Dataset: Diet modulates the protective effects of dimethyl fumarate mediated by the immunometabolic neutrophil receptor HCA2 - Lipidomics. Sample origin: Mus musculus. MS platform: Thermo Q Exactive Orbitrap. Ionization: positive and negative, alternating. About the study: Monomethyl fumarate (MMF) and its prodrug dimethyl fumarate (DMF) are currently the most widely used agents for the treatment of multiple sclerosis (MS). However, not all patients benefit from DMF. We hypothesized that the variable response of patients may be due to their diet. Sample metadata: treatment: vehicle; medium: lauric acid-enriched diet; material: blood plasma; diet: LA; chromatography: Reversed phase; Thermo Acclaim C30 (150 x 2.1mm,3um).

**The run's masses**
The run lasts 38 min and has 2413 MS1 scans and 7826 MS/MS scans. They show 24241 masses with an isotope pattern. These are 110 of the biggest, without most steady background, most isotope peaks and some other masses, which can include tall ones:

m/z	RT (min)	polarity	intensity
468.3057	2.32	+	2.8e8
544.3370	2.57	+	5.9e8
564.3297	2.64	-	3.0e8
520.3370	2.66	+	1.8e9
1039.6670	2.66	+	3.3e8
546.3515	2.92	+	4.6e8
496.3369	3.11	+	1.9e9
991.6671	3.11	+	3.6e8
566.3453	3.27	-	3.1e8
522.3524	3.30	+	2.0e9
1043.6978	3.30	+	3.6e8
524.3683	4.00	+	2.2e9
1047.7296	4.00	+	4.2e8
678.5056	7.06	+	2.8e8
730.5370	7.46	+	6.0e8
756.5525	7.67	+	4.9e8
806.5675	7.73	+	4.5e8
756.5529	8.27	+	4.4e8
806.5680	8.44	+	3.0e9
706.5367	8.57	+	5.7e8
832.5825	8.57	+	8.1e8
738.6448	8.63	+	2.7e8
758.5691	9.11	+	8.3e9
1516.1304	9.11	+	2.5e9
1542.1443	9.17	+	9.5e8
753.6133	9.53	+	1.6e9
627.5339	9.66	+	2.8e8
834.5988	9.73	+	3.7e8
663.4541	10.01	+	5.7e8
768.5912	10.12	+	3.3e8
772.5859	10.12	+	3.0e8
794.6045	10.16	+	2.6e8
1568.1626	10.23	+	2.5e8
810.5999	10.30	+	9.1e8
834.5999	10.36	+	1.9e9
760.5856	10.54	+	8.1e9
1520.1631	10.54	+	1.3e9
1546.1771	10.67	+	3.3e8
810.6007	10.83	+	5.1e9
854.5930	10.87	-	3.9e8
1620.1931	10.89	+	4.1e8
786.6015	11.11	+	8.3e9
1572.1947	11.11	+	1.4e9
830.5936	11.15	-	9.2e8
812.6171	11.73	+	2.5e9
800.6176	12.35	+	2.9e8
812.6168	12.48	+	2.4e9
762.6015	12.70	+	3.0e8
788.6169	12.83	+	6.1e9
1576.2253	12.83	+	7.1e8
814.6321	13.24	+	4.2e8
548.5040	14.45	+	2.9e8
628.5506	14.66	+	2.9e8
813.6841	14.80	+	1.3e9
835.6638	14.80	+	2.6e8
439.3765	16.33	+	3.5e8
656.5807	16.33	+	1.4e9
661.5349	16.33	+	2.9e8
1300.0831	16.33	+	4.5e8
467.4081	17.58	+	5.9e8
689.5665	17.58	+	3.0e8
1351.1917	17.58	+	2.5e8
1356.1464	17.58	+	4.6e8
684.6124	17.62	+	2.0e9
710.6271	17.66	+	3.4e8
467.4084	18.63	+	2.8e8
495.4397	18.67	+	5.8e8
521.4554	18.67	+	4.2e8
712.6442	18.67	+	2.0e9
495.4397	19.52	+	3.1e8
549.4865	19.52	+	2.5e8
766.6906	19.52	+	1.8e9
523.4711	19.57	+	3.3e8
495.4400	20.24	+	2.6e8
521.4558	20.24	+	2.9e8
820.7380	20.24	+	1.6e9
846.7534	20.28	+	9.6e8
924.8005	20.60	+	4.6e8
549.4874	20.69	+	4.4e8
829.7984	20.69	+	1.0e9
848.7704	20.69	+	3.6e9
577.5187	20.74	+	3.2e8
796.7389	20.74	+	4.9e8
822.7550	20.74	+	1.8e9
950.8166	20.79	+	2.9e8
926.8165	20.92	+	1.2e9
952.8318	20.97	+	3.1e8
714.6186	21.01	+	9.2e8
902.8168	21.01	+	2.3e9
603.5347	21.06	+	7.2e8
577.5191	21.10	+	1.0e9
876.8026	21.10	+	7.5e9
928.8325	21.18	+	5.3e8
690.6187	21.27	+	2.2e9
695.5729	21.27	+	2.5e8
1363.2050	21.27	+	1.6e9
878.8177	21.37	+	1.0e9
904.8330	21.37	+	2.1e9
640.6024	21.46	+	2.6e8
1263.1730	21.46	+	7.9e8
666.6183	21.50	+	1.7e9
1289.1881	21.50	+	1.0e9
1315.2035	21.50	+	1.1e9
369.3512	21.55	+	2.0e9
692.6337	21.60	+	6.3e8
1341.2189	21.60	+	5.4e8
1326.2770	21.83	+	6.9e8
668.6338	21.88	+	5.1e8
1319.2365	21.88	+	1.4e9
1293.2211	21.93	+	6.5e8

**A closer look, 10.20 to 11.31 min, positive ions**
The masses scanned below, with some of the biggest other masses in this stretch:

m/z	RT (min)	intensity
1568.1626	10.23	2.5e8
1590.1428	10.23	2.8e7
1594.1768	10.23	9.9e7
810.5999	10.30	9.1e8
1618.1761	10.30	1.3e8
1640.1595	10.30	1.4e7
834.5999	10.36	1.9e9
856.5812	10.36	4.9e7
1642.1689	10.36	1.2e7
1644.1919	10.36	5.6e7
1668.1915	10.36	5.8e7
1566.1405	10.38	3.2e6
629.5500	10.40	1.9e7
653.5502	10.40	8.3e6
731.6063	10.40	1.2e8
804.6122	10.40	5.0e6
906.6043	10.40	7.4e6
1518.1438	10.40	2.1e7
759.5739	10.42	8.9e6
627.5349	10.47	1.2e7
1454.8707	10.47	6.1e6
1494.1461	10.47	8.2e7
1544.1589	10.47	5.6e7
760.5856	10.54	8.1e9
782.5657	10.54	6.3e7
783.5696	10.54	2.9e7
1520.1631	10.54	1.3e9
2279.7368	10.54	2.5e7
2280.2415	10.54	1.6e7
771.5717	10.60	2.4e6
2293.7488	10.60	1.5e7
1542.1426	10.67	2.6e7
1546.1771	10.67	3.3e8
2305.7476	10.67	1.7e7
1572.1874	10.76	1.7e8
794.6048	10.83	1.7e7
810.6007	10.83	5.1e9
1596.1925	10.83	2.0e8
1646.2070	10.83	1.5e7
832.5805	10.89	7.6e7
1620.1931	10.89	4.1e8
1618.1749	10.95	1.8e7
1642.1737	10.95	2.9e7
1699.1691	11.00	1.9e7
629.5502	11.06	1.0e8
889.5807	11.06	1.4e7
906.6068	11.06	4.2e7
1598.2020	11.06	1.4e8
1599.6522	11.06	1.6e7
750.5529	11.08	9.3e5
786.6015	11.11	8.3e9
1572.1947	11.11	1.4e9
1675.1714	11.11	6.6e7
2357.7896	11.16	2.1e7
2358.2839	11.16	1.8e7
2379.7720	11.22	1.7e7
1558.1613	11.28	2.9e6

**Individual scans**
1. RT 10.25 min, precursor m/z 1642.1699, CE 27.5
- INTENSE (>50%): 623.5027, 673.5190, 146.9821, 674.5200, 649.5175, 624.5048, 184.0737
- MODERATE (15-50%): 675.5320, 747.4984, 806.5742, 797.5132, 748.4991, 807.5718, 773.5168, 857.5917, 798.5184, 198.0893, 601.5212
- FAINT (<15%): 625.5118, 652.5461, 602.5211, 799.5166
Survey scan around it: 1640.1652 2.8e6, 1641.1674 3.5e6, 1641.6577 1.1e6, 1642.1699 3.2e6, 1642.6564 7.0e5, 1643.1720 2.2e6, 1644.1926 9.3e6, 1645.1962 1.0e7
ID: The ion is C92H168N2NaO16P2+. This ion alone may not settle the call. Much of the strong signal is not assigned to this ion.

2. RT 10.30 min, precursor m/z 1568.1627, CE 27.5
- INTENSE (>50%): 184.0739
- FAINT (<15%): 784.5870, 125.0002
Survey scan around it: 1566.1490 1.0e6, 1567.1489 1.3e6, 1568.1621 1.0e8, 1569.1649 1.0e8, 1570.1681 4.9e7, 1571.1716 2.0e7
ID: Probably PC 36:3, C44H82NO8P, as [2M+H]+. This ion alone may not settle the call.
Peak formulas, by exact mass: 184.0739 C5H15NO4P+

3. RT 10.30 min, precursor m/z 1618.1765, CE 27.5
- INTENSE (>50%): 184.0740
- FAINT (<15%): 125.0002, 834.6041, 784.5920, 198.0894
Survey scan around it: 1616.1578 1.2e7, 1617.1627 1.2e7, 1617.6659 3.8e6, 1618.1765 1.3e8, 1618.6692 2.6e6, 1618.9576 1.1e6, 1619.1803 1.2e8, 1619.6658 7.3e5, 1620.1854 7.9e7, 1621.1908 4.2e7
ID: Tentative composition C90H168N2NaO16P2+.

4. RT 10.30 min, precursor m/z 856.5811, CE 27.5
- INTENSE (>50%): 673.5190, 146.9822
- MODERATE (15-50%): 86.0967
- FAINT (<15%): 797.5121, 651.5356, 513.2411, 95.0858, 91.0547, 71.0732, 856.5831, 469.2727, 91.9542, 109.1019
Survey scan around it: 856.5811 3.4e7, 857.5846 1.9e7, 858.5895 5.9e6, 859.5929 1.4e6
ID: Likely formula C48H84NO8P ([M+Na]+, ion C48H84NNaO8P+).
Peak formulas, by exact mass: 86.0967 C5H12N+; 146.9822 C2H5NaO4P+; 513.2411 C27H39NaO6P+; 797.5121 C45H75NaO8P+ (C3H9N lost); 856.5831 precursor

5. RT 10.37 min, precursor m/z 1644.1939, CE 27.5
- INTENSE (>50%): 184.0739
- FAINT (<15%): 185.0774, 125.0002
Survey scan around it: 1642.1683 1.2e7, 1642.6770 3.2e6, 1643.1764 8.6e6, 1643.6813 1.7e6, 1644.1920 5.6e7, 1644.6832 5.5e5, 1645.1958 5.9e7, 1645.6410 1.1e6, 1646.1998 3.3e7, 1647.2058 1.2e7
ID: Tentative composition C94H169N2O16P2+.
Peak formulas, by exact mass: 184.0739 C5H15NO4P+

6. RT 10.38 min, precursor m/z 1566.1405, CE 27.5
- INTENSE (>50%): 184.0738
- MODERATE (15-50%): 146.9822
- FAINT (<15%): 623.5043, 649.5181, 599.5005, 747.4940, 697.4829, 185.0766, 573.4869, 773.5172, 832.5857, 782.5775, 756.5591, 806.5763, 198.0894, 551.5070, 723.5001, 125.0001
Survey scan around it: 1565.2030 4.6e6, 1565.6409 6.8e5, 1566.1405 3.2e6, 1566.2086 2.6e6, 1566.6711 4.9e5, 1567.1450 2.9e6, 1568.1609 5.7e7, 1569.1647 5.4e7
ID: Tentative composition C86H164N2NaO16P2+. The spectrum may be mixed.
Peak formulas, by exact mass: 146.9822 C2H5NaO4P+

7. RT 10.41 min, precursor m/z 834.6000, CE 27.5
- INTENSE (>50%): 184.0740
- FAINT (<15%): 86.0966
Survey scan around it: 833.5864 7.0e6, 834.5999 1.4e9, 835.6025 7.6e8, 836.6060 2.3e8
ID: Appears at about the same time as scan 4, and together they fit one molecule, C48H84NO8P, as [M+Na]+ there and [M+H]+ here. [M+H]+ of PC 40:6, C48H84NO8P.
Peak formulas, by exact mass: 86.0966 C5H12N+; 184.0740 C5H15NO4P+

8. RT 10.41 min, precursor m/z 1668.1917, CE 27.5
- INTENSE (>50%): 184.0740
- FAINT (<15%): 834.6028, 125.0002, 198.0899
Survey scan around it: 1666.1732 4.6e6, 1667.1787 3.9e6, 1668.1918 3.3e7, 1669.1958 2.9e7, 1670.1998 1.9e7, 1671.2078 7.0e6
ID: Elutes with scan 7, and together they fit one molecule, C48H84NO8P, as [M+H]+ there and [2M+H]+ here. [2M+H]+ of PC 40:6, C48H84NO8P. This ion alone may not settle the call.
Peak formulas, by exact mass: 184.0740 C5H15NO4P+

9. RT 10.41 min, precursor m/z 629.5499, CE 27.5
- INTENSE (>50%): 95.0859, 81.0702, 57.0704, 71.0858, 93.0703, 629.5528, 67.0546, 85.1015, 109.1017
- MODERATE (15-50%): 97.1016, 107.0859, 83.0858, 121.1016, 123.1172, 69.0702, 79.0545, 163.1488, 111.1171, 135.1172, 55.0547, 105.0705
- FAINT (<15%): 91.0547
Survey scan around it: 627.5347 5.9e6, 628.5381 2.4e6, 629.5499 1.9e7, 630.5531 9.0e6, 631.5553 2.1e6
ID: Tentative composition C41H73O4+.
Peak formulas, by exact mass: 55.0547 C4H7+; 57.0704 C4H9+; 67.0546 C5H7+; 69.0702 C5H9+; 71.0858 C5H11+; 79.0545 C6H7+; 81.0702 C6H9+; 83.0858 C6H11+; 85.1015 C6H13+; 91.0547 C7H7+; 93.0703 C7H9+; 95.0859 C7H11+; 97.1016 C7H13+; 105.0705 C8H9+; 107.0859 C8H11+; 109.1017 C8H13+; 111.1171 C8H15+; 121.1016 C9H13+; 123.1172 C9H15+; 135.1172 C10H15+; 163.1488 C12H19+; 629.5528 precursor

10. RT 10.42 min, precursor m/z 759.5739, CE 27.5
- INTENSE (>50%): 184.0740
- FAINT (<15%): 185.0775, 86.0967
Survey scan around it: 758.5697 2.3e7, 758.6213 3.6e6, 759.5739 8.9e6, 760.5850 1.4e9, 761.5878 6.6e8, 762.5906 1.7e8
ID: Tentatively the lipid PC 34:2 (C42H80NO8P, [M+H]+). What was isolated is the M+1 isotope of that ion.

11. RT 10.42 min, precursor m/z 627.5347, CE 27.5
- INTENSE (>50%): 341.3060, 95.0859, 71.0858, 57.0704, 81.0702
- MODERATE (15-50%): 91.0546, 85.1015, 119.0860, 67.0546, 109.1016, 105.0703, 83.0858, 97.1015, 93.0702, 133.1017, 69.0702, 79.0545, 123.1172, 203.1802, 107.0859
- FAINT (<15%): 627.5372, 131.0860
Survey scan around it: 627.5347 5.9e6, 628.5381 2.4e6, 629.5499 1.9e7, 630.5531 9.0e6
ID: Tentative composition C41H71O4+.
Peak formulas, by exact mass: 57.0704 C4H9+; 67.0546 C5H7+; 69.0702 C5H9+; 71.0858 C5H11+; 79.0545 C6H7+; 81.0702 C6H9+; 83.0858 C6H11+; 85.1015 C6H13+; 91.0546 C7H7+; 93.0702 C7H9+; 95.0859 C7H11+; 97.1015 C7H13+; 105.0703 C8H9+; 107.0859 C8H11+; 109.1016 C8H13+; 119.0860 C9H11+; 123.1172 C9H15+; 131.0860 C10H11+; 133.1017 C10H13+; 203.1802 C15H23+; 341.3060 C21H41O3+; 627.5372 precursor

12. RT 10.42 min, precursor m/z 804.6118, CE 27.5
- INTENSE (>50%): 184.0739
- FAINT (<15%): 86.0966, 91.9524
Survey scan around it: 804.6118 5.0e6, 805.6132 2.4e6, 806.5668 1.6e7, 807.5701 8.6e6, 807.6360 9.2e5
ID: Likely formula C44H86NO9P ([M+H]+, ion C44H87NO9P+). Likely class: Glycerophospholipids.
Peak formulas, by exact mass: 184.0739 C5H15NO4P+

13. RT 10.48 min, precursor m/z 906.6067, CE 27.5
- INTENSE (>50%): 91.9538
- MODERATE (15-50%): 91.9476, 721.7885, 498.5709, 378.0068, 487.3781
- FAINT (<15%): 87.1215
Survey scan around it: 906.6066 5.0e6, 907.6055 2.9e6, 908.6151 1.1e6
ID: Tentative composition C47H89NO13P+. This ion alone may not settle the call. Much of the strong signal is not assigned to this ion.

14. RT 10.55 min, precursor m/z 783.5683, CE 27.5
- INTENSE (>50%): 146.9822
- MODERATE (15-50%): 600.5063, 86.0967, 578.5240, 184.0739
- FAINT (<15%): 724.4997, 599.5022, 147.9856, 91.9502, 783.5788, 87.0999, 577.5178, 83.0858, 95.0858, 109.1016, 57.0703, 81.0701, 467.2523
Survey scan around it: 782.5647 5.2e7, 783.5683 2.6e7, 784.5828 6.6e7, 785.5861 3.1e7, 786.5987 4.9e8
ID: Probably PC 34:1, C42H82NO8P, as [M+Na]+. What was isolated is the M+1 isotope of that ion.

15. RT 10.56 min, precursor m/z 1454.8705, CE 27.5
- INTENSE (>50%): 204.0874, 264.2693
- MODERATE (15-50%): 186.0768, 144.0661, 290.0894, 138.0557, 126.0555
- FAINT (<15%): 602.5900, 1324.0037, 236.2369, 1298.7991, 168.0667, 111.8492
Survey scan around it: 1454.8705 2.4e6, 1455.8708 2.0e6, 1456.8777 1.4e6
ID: Likely formula C71H127N3O27 ([M+H]+, ion C71H128N3O27+). Likely class: Sphingolipids.
Peak formulas, by exact mass: 126.0555 C6H8NO2+; 138.0557 C7H8NO2+; 144.0661 C6H10NO3+; 168.0667 C8H10NO3+; 186.0768 C8H12NO4+; 204.0874 C8H14NO5+; 236.2369 C16H30N+; 264.2693 C18H34N+; 290.0894 C11H16NO8+

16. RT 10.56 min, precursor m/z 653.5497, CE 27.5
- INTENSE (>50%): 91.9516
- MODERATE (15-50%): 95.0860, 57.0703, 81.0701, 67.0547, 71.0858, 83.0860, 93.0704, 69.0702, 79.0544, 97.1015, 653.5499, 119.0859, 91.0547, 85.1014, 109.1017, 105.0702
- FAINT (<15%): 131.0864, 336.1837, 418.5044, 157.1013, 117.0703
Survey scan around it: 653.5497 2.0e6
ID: Tentative composition C43H73O4+. Likely class: Glycerolipids. A better scan would help confirm this.
Peak formulas, by exact mass: 57.0703 C4H9+; 67.0547 C5H7+; 69.0702 C5H9+; 71.0858 C5H11+; 79.0544 C6H7+; 81.0701 C6H9+; 83.0860 C6H11+; 85.1014 C6H13+; 91.0547 C7H7+; 93.0704 C7H9+; 95.0860 C7H11+; 97.1015 C7H13+; 105.0702 C8H9+; 109.1017 C8H13+; 117.0703 C9H9+; 119.0859 C9H11+; 131.0864 C10H11+; 157.1013 C12H13+; 653.5499 precursor

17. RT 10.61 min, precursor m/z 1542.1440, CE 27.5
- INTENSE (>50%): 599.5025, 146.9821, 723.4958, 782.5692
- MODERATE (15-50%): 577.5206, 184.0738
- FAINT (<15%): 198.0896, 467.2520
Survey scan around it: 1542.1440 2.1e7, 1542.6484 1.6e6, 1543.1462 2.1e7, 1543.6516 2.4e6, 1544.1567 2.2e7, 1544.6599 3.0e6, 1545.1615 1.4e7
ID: Tentative composition C84H164N2NaO16P2+. This ion alone may not settle the call. Much of the strong signal is not assigned to this ion.

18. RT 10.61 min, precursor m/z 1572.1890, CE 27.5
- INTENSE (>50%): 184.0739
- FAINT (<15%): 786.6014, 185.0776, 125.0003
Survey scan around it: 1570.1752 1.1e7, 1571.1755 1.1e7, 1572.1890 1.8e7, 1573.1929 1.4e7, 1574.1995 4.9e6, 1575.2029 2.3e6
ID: Probably PC 36:2, C44H84NO8P, as [2M+H]+. This ion alone may not settle the call.
Peak formulas, by exact mass: 184.0739 C5H15NO4P+

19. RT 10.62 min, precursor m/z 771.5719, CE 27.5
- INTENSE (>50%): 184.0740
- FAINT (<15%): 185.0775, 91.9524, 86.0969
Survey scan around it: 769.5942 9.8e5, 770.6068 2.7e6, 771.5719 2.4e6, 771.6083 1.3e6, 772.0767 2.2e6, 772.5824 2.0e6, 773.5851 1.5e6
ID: Probably PC 34:4, C42H76NO8P, as [M+NH4]+.
Peak formulas, by exact mass: 184.0740 C5H15NO4P+

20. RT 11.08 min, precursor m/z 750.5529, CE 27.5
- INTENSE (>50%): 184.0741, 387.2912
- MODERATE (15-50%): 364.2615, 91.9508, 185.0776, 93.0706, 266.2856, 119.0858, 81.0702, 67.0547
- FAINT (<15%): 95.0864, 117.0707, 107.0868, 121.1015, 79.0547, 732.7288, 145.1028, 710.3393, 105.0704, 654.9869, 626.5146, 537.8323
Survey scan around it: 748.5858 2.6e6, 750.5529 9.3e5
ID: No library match. No confident formula. Low-mass fragments fit 145.1028 C11H13+, 121.1015 C9H13+, 119.0858 C9H11+, 117.0707 C9H9+, 107.0868 C8H11+, 105.0704 C8H9+, 95.0864 C7H11+, 93.0706 C7H9+, 81.0702 C6H9+, 79.0547 C6H7+, 67.0547 C5H7+.

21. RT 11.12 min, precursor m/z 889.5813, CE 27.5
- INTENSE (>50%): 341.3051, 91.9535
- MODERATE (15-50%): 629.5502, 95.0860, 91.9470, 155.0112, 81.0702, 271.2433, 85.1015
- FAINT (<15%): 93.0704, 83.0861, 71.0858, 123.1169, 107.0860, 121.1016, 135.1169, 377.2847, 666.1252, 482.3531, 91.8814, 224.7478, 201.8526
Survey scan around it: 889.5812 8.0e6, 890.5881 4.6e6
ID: Tentative composition C47H86O13P+. This spectrum alone may not be enough to confirm it.
Peak formulas, by exact mass: 71.0858 C5H11+; 81.0702 C6H9+; 83.0861 C6H11+; 85.1015 C6H13+; 93.0704 C7H9+; 95.0860 C7H11+; 107.0860 C8H11+; 121.1016 C9H13+; 123.1169 C9H15+; 135.1169 C10H15+; 155.0112 C3H8O5P+; 271.2433 C20H31+; 341.3051 C21H41O3+; 629.5502 C41H73O4+

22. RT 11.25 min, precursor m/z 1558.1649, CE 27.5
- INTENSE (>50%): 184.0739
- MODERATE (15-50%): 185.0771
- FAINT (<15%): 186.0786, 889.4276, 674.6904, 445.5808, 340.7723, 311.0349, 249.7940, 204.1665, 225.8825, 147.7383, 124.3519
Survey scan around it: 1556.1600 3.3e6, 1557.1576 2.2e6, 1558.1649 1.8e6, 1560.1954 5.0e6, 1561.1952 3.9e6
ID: Probably PC O-36:4, C44H82NO7P, as [2M+Na]+. This ion alone may not settle the call.

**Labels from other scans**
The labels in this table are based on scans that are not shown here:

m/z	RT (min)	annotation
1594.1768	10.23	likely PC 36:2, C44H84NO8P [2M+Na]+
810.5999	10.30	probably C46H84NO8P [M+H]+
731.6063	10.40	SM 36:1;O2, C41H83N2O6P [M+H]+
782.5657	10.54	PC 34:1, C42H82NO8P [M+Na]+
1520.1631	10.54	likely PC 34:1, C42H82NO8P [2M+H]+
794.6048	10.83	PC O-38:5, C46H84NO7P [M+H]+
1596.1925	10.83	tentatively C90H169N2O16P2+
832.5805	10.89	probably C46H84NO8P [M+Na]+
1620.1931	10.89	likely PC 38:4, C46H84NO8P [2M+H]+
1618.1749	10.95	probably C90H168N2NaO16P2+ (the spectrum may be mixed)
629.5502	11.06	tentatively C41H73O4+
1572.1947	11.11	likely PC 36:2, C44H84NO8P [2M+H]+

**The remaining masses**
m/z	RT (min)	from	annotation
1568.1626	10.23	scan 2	likely PC 36:3, C44H82NO8P [2M+H]+
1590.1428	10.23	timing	probably [2M+Na]+ of the molecule that gives 1568.1626 (likely PC 36:3)
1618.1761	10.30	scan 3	tentatively C90H168N2NaO16P2+
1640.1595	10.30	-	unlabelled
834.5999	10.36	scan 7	PC 40:6, C48H84NO8P [M+H]+
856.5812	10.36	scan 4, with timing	probably [M+Na]+ of the molecule that gives 834.5999 (PC 40:6)
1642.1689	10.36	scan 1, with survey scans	probably an isotope peak of 1640.1595, and not the ion that its scan alone suggests
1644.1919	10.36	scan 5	tentatively C94H169N2O16P2+
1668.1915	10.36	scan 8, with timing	probably [2M+H]+ of the molecule that gives 834.5999 (PC 40:6)
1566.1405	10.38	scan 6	tentatively C86H164N2NaO16P2+ (the spectrum may be mixed)
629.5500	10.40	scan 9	tentatively C41H73O4+
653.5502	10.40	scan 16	tentatively C43H73O4+
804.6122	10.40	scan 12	probably C44H86NO9P [M+H]+
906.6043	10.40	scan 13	tentatively C47H89NO13P+ (the spectrum may be mixed)
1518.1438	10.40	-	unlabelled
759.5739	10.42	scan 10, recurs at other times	perhaps an isotope peak of C42H81NO8P+ (perhaps background, or a peak's tail)
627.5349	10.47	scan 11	tentatively C41H71O4+
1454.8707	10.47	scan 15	probably C71H127N3O27 [M+H]+
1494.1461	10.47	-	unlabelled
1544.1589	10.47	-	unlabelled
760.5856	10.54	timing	probably [M+H]+ of the molecule that gives 782.5657 (PC 34:1)
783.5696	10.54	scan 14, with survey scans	probably an isotope peak of 782.5657
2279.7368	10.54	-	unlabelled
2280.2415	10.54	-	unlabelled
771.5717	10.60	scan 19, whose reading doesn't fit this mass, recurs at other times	unlabelled (perhaps background, or a peak's tail)
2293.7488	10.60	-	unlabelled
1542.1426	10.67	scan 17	tentatively C84H164N2NaO16P2+ (the spectrum may be mixed)
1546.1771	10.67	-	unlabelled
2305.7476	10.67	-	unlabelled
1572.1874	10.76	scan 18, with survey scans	probably an isotope peak of 1570.1776, and not the ion that its scan alone suggests
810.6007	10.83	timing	probably [M+H]+ of the molecule that gives 1620.1931 (likely PC 38:4)
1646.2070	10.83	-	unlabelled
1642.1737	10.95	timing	probably [2M+Na]+ of the molecule that gives 1620.1931 (likely PC 38:4)
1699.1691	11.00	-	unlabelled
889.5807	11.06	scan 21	tentatively C47H86O13P+
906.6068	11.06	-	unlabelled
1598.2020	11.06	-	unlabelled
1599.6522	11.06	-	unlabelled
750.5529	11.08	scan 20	unlabelled
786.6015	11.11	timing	probably [M+H]+ of the molecule that gives 1572.1947 (likely PC 36:2)
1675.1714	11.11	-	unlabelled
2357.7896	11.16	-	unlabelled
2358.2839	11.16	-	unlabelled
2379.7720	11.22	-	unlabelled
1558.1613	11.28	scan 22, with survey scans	probably an isotope peak of 1554.1471, and not the ion that its scan alone suggests

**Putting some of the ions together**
- At 10.23 min, 2 masses probably come from one molecule, likely PC 36:3 (C44H82NO8P): 1568.1626 [2M+H]+ and 1590.1428 [2M+Na]+.
- At 10.36 min, 3 masses probably come from one molecule, PC 40:6 (C48H84NO8P): 834.5999 [M+H]+, 856.5812 [M+Na]+ and 1668.1915 [2M+H]+.
- At 10.54 min, 2 masses probably come from one molecule, PC 34:1 (C42H82NO8P): 782.5657 [M+Na]+ and 760.5856 [M+H]+.
- At 10.89 min, 3 masses probably come from one molecule, likely PC 38:4 (C46H84NO8P): 1620.1931 [2M+H]+, 810.6007 [M+H]+ and 1642.1737 [2M+Na]+.
- At 11.11 min, 2 masses probably come from one molecule, likely PC 36:2 (C44H84NO8P): 1572.1947 [2M+H]+ and 786.6015 [M+H]+.